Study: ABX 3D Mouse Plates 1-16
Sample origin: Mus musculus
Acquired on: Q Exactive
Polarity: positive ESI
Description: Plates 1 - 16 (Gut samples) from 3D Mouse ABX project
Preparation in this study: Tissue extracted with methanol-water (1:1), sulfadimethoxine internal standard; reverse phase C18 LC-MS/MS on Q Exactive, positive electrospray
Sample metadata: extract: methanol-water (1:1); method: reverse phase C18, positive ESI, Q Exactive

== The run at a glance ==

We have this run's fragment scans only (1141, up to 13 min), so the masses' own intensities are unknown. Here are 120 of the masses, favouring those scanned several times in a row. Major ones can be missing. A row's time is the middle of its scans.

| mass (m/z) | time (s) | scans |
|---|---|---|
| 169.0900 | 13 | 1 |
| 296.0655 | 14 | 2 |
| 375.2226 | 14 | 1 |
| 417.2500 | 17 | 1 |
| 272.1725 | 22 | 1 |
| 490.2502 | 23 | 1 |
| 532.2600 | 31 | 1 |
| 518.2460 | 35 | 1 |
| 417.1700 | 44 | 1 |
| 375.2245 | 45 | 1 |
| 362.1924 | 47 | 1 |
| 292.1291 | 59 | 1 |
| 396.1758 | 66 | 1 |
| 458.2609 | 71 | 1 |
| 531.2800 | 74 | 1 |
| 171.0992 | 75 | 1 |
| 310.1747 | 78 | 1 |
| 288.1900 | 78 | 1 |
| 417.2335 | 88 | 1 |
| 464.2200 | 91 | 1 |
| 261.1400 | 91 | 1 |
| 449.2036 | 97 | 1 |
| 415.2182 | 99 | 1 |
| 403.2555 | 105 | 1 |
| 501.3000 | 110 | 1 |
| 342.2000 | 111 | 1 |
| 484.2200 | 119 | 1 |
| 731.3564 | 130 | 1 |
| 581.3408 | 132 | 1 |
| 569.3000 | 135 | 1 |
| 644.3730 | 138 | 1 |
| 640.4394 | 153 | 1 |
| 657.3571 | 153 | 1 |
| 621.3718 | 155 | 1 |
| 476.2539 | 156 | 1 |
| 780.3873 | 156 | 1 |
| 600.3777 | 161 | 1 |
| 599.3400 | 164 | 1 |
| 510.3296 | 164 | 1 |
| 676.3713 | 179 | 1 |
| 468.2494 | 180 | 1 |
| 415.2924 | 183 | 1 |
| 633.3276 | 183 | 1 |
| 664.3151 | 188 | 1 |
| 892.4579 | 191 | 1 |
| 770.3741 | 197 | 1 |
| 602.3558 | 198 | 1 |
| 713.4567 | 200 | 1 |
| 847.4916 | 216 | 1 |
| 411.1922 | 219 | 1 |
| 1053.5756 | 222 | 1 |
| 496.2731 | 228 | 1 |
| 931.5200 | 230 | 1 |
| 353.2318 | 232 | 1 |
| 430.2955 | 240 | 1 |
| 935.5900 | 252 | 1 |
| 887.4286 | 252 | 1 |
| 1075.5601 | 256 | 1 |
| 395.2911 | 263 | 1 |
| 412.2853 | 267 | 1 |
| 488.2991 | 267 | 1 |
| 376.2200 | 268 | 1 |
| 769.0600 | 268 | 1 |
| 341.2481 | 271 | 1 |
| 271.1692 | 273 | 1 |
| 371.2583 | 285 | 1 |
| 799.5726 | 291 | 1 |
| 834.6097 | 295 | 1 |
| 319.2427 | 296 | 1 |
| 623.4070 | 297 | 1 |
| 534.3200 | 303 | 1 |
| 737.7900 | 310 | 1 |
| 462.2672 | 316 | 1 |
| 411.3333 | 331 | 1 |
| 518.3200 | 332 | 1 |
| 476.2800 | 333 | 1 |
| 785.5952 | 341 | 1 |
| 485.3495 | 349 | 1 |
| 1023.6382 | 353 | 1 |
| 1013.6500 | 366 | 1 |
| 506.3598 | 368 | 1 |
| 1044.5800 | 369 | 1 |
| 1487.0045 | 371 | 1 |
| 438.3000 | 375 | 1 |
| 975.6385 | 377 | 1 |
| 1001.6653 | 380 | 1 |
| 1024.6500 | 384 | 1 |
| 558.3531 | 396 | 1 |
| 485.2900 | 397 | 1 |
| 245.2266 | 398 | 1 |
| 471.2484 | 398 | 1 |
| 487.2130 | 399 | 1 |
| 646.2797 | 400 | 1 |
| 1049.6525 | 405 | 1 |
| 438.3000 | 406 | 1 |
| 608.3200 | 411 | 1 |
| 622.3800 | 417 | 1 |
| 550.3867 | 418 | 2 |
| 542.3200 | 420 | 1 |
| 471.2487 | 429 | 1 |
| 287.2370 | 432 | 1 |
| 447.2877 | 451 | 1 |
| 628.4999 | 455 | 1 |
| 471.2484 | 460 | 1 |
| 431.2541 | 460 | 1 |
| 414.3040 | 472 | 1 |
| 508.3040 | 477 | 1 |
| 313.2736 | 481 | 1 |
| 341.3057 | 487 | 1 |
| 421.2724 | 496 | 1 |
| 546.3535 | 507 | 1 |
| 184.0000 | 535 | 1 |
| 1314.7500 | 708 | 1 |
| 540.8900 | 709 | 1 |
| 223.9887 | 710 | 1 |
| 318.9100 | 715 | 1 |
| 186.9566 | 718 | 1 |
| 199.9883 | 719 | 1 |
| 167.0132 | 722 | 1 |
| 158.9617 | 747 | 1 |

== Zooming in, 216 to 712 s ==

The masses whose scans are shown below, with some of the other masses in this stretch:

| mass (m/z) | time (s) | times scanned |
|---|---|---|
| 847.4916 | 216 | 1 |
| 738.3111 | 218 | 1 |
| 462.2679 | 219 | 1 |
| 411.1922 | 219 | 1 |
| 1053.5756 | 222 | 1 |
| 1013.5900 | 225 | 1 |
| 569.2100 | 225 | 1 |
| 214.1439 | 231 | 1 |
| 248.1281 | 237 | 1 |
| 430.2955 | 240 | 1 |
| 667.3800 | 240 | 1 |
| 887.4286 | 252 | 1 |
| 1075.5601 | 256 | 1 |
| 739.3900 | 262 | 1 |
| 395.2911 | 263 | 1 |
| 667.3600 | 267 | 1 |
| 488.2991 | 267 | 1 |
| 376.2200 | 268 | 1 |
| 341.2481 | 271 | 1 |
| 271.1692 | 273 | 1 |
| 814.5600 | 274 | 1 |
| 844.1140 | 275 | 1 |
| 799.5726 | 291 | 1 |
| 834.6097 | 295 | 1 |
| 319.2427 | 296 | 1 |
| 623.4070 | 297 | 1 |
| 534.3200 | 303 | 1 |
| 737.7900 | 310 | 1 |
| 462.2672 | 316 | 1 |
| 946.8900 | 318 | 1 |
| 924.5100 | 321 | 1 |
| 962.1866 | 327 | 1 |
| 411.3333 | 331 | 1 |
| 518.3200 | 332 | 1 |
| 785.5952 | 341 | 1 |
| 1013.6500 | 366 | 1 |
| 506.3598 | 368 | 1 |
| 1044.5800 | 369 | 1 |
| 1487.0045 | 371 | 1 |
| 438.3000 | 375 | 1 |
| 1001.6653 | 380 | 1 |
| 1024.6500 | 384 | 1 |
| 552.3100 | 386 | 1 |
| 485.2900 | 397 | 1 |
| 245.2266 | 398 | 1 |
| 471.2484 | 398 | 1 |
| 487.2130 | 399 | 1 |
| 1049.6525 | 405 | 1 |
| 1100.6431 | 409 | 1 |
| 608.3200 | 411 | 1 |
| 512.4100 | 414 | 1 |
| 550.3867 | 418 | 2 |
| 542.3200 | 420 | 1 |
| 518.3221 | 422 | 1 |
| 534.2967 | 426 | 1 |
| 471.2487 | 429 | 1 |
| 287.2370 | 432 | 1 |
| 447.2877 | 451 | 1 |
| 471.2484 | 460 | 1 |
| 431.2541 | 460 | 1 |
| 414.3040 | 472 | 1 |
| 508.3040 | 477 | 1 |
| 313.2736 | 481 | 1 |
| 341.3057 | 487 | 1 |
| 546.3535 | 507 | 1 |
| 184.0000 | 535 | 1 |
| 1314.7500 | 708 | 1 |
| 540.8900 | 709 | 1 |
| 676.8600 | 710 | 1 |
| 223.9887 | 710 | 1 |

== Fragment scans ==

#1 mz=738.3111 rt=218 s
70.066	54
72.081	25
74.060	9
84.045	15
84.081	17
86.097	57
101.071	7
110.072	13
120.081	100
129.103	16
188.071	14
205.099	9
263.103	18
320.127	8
Tentative composition C35H44N7O11+. This scan alone may not settle the call.
Fragment ions: 70.066 C4H8N+; 72.081 C4H10N+; 74.060 C3H8NO+; 84.045 C4H6NO+; 84.081 C5H10N+; 86.097 C5H12N+; 101.071 C4H9N2O+; 110.072 C5H8N3+; 120.081 C8H10N+; 188.071 C11H10NO2+; 263.103 C13H15N2O4+; 320.127 C16H14N7O+

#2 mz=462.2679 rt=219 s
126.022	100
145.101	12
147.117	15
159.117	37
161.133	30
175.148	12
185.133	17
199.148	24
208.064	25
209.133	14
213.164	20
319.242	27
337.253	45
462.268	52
Tentative composition C26H40NO4S+.
Fragment ions: 126.022 C2H8NO3S+; 145.101 C11H13+; 147.117 C11H15+; 159.117 C12H15+; 161.133 C12H17+; 175.148 C13H19+; 185.133 C14H17+; 199.148 C15H19+; 208.064 C7H14NO4S+; 209.133 C16H17+; 213.164 C16H21+; 319.242 C24H31+; 337.253 C24H33O+; 462.268 C26H40NO4S+ precursor

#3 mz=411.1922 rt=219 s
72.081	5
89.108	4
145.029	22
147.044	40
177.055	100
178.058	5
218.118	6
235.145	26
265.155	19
Likely COc1cc(C=CC(=O)NCCCCNC(=O)C=Cc2ccc(O)cc2)ccc1O (C23H26N2O5, [M+H]+).
Fragment ions: 72.081 C4H10N+; 89.108 C4H13N2+; 145.029 C9H5O2+; 147.044 C9H7O2+ coumaroyl acylium; 177.055 C10H9O3+ feruloyl acylium; 218.118 C13H16NO2+ (piece *CCCCNC(=O)C=Cc1ccc(O)cc1); 235.145 C13H19N2O2+ (piece *NCCCCNC(=O)C=Cc1ccc(O)cc1); 265.155 C14H21N2O3+
Chance of each structure for C23H26N2O5 [M+H]+: COc1cc(C=CC(=O)NCCCCNC(=O)C=Cc2ccc(O)cc2)ccc1O: 0.73; Coumaroyl feruloylputrescine, COc1cc(C=CC(=O)N(CCCCN)C(=O)C=Cc2ccc(O)cc2)ccc1O: 0.04; something else: 0.23

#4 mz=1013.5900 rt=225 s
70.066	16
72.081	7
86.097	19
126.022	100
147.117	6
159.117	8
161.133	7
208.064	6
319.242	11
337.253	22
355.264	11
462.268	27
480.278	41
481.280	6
Low-mass fragments fit 161.133 C12H17+, 159.117 C12H15+, 147.117 C11H15+, 86.097 C5H12N+, 72.081 C4H10N+, 70.066 C4H8N+. Possible markers: 86.097 (leucine or isoleucine immonium), 70.066 (proline immonium).

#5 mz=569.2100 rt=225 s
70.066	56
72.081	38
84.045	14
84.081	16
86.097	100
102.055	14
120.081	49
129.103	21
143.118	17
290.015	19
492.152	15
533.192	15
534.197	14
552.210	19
Low-mass fragments fit 120.081 C8H10N+, 102.055 C4H8NO2+, 86.097 C5H12N+, 84.081 C5H10N+, 84.045 C4H6NO+, 72.081 C4H10N+, 70.066 C4H8N+. Possible markers: 120.081 (phenylalanine immonium), 84.081 (lysine or pipecolate immonium), 70.066 (proline immonium).

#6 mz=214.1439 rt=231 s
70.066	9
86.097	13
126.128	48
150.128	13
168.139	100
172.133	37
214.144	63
C11H20NO3+; most likely C11H19NO3 as [M+H]+. No structure assigned. Likely class: Carboxylic acids and derivatives.
Fragment ions: 70.066 C4H8N+; 86.097 C5H12N+; 126.128 C8H16N+ loss of C3H4O3; 150.128 C10H16N+ loss of CH2O2 + H2O; 168.139 C10H18NO+ loss of CH2O2; 172.133 C9H18NO2+ loss of C2H2O; 214.144 C11H20NO3+ precursor
Chance of each structure for C11H19NO3 [M+H]+: 4-methyl-2-[[(Z)-4-oxopent-2-en-2-yl]amino]pentanoic acid, CC(=O)C=C(C)NC(CC(C)C)C(=O)O: 0.30; CCC(C)C(NC(C)=CC(C)=O)C(=O)O (in silico): 0.03; something else: 0.67

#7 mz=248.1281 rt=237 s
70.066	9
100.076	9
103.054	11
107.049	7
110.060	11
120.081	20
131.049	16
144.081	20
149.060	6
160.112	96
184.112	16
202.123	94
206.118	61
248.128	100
C14H18NO3+; most likely C14H17NO3 as [M+H]+. No structure assigned.
Fragment ions: 70.066 C4H8N+; 100.076 C5H10NO+; 103.054 C8H7+; 107.049 C7H7O+; 110.060 C6H8NO+; 120.081 C8H10N+; 131.049 C9H7O+; 144.081 C10H10N+; 149.060 C9H9O2+ loss of C5H9NO; 160.112 C11H14N+ loss of C3H4O3; 184.112 C13H14N+ loss of CH2O2 + H2O; 202.123 C13H16NO+ loss of CH2O2; 206.118 C12H16NO2+ loss of C2H2O; 248.128 C14H18NO3+ precursor
Chance of each structure for C14H17NO3 [M+H]+: 2-(4-oxopent-2-en-2-ylamino)-3-phenylpropanoic acid, CC(=O)C=C(C)NC(Cc1ccccc1)C(=O)O: 0.44; something else: 0.56

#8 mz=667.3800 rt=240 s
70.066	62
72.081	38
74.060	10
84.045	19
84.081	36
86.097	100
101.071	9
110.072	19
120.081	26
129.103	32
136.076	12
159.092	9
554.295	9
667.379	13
C33H52N6NaO7+; most likely C33H52N6O7 as [M+Na]+. No structure assigned. This ion alone may not settle the call.
Fragment ions: 70.066 C4H8N+; 72.081 C4H10N+; 74.060 C3H8NO+; 84.045 C4H6NO+; 84.081 C5H10N+; 86.097 C5H12N+; 101.071 C4H9N2O+; 110.072 C5H8N3+; 120.081 C8H10N+; 136.076 C8H10NO+; 159.092 C10H11N2+; 554.295 C27H41N5NaO6+; 667.379 C33H52N6NaO7+ precursor

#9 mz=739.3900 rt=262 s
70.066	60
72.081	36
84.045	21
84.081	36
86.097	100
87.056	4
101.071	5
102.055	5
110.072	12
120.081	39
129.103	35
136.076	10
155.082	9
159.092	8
Low-mass fragments fit 159.092 C10H11N2+, 155.082 C7H11N2O2+, 136.076 C8H10NO+, 120.081 C8H10N+, 102.055 C4H8NO2+, 101.071 C4H9N2O+, 86.097 C5H12N+, 84.081 C5H10N+, 84.045 C4H6NO+, 72.081 C4H10N+, 70.066 C4H8N+. Possible markers: 120.081 (phenylalanine immonium), 86.097 (leucine or isoleucine immonium), 84.081 (lysine or pipecolate immonium).

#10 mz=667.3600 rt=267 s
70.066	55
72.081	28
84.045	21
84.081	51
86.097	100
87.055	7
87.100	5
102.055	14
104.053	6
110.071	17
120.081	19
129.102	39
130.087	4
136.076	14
Tentative formulas, best first: C37H51N2O9+, score 0.08. Low-mass fragments fit 136.076 C8H10NO+, 120.081 C8H10N+, 110.071 C5H8N3+, 102.055 C4H8NO2+, 87.055 C3H7N2O+, 86.097 C5H12N+, 84.081 C5H10N+, 84.045 C4H6NO+, 72.081 C4H10N+, 70.066 C4H8N+. Possible markers: 120.081 (phenylalanine immonium), 110.071 (histidine immonium), 86.097 (leucine or isoleucine immonium).

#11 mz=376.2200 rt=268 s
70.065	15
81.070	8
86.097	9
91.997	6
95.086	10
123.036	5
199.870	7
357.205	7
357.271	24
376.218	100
Low-mass fragments fit 95.086 C7H11+, 86.097 C5H12N+, 81.070 C6H9+, 70.065 C4H8N+. Possible markers: 86.097 (leucine or isoleucine immonium), 70.065 (proline immonium).

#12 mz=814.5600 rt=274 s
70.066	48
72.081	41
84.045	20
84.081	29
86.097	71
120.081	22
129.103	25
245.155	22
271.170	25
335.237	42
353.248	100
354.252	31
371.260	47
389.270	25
Low-mass fragments fit 120.081 C8H10N+, 86.097 C5H12N+, 84.081 C5H10N+, 84.045 C4H6NO+, 72.081 C4H10N+, 70.066 C4H8N+. Possible markers: 120.081 (phenylalanine immonium), 86.097 (leucine or isoleucine immonium), 84.081 (lysine or pipecolate immonium).

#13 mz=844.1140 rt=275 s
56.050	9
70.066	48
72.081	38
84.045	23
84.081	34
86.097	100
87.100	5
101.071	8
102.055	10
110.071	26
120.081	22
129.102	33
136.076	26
Low-mass fragments fit 136.076 C8H10NO+, 120.081 C8H10N+, 110.071 C5H8N3+, 102.055 C4H8NO2+, 101.071 C4H9N2O+, 86.097 C5H12N+, 84.081 C5H10N+, 84.045 C4H6NO+, 72.081 C4H10N+, 70.066 C4H8N+, 56.050 C3H6N+. Possible markers: 136.076 (tyrosine immonium), 120.081 (phenylalanine immonium), 110.071 (histidine immonium).

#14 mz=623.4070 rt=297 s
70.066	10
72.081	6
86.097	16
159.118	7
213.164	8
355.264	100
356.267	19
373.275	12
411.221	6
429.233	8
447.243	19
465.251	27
Low-mass fragments fit 159.118 C12H15+, 86.097 C5H12N+, 72.081 C4H10N+, 70.066 C4H8N+. Possible markers: 86.097 (leucine or isoleucine immonium).

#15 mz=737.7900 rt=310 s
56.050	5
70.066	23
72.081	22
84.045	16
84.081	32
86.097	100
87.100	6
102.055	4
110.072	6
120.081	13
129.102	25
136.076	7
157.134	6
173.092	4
Low-mass fragments fit 157.134 C8H17N2O+, 136.076 C8H10NO+, 120.081 C8H10N+, 86.097 C5H12N+, 84.081 C5H10N+, 84.045 C4H6NO+, 72.081 C4H10N+, 70.066 C4H8N+, 56.050 C3H6N+. Possible markers: 86.097 (leucine or isoleucine immonium), 84.081 (lysine or pipecolate immonium), 84.045 (glutamate or glutamine fragment).

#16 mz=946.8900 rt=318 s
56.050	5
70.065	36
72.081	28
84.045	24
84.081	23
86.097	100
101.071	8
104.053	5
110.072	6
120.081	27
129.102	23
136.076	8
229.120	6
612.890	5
Low-mass fragments fit 136.076 C8H10NO+, 120.081 C8H10N+, 110.072 C5H8N3+, 101.071 C4H9N2O+, 86.097 C5H12N+, 84.081 C5H10N+, 84.045 C4H6NO+, 72.081 C4H10N+, 70.065 C4H8N+. Possible markers: 120.081 (phenylalanine immonium), 86.097 (leucine or isoleucine immonium), 84.081 (lysine or pipecolate immonium).

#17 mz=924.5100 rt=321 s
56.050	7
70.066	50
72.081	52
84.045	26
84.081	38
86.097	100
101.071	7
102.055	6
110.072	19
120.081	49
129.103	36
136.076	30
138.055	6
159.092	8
Low-mass fragments fit 159.092 C10H11N2+, 138.055 C7H8NO2+, 136.076 C8H10NO+, 120.081 C8H10N+, 110.072 C5H8N3+, 102.055 C4H8NO2+, 101.071 C4H9N2O+, 86.097 C5H12N+, 84.081 C5H10N+, 84.045 C4H6NO+, 72.081 C4H10N+, 70.066 C4H8N+, 56.050 C3H6N+. Possible markers: 136.076 (tyrosine immonium), 120.081 (phenylalanine immonium), 110.072 (histidine immonium).

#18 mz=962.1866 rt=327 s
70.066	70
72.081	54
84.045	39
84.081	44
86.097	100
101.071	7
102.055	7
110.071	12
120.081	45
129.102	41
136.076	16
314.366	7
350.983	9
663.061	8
Low-mass fragments fit 136.076 C8H10NO+, 120.081 C8H10N+, 110.071 C5H8N3+, 102.055 C4H8NO2+, 101.071 C4H9N2O+, 86.097 C5H12N+, 84.081 C5H10N+, 84.045 C4H6NO+, 72.081 C4H10N+, 70.066 C4H8N+. Possible markers: 136.076 (tyrosine immonium), 120.081 (phenylalanine immonium), 86.097 (leucine or isoleucine immonium).

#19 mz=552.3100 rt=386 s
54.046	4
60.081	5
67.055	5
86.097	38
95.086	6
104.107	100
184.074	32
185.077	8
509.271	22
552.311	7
Tentative formulas, best first: C28H46N3O6S+, score 0.26. Low-mass fragments fit 104.107 C5H14NO+, 95.086 C7H11+, 86.097 C5H12N+. Possible markers: 104.107 (choline).

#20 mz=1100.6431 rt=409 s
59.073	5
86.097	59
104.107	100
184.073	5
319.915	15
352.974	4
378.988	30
Low-mass fragments fit 104.107 C5H14NO+, 86.097 C5H12N+. Possible markers: 104.107 (choline).

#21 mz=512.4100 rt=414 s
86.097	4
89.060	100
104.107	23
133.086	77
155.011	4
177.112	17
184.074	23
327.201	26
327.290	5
Low-mass fragments fit 133.086 C6H13O3+, 104.107 C5H14NO+, 89.060 C4H9O2+. Possible markers: 133.086 (polyethylene glycol unit), 104.107 (choline), 89.060 (polyethylene glycol unit).

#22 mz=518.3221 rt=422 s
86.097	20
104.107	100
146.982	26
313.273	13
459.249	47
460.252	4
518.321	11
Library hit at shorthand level: LPC 16:0 | C24H50NO7P | [M+Na]+.
Fragment ions: 86.097 C5H12N+; 104.107 C5H14NO+; 146.982 C2H5NaO4P+; 313.273 C19H37O3+; 459.249 C21H41NaO7P+ loss of C3H9N; 518.321 C24H50NNaO7P+ precursor

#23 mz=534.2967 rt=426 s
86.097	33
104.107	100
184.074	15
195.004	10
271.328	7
Elutes with scan 22, and the two masses fit one molecule, C24H50NO7P, as [M+Na]+ there and [M+K]+ here. Likely the lipid LPC 16:0 (C24H50NO7P, [M+K]+). This scan alone may not settle the call.
Fragment ions: 86.097 C5H12N+; 104.107 C5H14NO+

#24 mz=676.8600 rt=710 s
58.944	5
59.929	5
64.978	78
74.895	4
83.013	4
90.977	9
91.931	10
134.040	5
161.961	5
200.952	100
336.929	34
Reads as inorganic or metal-containing ion.

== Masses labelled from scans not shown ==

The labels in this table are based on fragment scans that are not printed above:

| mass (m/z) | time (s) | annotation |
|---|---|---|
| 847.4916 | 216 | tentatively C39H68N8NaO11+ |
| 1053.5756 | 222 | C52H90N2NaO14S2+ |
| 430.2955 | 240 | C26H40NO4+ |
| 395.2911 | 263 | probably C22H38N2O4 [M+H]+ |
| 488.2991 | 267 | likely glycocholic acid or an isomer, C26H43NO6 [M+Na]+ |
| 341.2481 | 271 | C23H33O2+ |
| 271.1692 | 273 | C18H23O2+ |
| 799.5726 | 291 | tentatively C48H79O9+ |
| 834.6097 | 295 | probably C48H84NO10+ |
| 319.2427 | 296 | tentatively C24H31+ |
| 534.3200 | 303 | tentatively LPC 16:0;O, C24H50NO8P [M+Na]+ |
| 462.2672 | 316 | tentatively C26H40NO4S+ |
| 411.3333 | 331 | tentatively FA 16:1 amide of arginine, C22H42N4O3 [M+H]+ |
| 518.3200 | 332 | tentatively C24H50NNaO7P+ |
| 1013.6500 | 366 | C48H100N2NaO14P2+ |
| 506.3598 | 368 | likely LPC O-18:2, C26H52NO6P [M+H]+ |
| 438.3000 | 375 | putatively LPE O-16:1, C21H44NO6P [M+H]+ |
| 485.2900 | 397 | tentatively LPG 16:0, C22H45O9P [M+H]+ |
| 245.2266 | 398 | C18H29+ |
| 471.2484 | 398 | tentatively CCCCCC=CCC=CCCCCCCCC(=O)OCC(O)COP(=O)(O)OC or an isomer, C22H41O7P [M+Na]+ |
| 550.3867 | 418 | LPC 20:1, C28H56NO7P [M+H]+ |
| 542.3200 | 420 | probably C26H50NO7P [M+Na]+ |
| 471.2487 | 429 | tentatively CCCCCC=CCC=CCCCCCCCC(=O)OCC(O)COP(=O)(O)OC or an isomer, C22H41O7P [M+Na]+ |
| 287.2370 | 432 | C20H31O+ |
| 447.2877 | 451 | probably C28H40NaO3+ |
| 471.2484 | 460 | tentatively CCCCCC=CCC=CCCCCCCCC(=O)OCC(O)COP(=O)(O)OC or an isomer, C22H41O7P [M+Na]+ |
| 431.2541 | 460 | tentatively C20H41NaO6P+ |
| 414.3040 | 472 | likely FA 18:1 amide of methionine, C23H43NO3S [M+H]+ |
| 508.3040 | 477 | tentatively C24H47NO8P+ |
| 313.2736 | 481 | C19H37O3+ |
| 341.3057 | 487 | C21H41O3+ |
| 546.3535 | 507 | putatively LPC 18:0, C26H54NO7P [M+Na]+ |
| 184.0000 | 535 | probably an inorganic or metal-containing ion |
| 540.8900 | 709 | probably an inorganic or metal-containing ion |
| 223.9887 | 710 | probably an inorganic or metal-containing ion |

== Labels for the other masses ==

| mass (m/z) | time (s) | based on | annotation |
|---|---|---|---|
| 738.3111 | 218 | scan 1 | tentatively C35H44N7O11+ |
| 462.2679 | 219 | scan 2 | tentatively C26H40NO4S+ |
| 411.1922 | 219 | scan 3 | likely COc1cc(C=CC(=O)NCCCCNC(=O)C=Cc2ccc(O)cc2)ccc1O, C23H26N2O5 [M+H]+ |
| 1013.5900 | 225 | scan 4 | unassigned |
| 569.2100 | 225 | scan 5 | unassigned |
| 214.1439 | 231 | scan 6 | probably C11H19NO3 [M+H]+ |
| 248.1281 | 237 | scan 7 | probably C14H17NO3 [M+H]+ |
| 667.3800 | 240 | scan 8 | probably C33H52N6O7 [M+Na]+ |
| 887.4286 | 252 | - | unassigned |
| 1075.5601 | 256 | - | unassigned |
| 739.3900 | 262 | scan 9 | unassigned |
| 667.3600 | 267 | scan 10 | unassigned |
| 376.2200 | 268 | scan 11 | unassigned |
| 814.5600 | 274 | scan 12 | unassigned |
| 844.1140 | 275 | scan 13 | unassigned |
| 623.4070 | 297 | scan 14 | unassigned |
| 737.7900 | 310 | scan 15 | unassigned |
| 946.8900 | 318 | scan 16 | unassigned |
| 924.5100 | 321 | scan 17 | unassigned |
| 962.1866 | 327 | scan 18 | unassigned |
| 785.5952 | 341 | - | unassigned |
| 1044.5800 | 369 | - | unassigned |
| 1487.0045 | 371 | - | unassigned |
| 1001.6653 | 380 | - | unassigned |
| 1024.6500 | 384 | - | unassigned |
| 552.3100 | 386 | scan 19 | unassigned |
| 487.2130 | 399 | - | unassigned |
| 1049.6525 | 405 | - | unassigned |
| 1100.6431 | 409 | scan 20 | unassigned |
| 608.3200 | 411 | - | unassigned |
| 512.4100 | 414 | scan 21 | unassigned |
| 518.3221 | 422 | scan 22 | putatively LPC 16:0, C24H50NO7P [M+Na]+ |
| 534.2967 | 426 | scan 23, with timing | probably [M+K]+ of the molecule that gives 518.3221 (putatively LPC 16:0) |
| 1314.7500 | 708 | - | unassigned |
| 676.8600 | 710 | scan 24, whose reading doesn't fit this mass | unassigned |

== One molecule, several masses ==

- At 422 s, 2 masses probably come from one molecule, putatively LPC 16:0 (C24H50NO7P): 518.3221 [M+Na]+ and 534.2967 [M+K]+.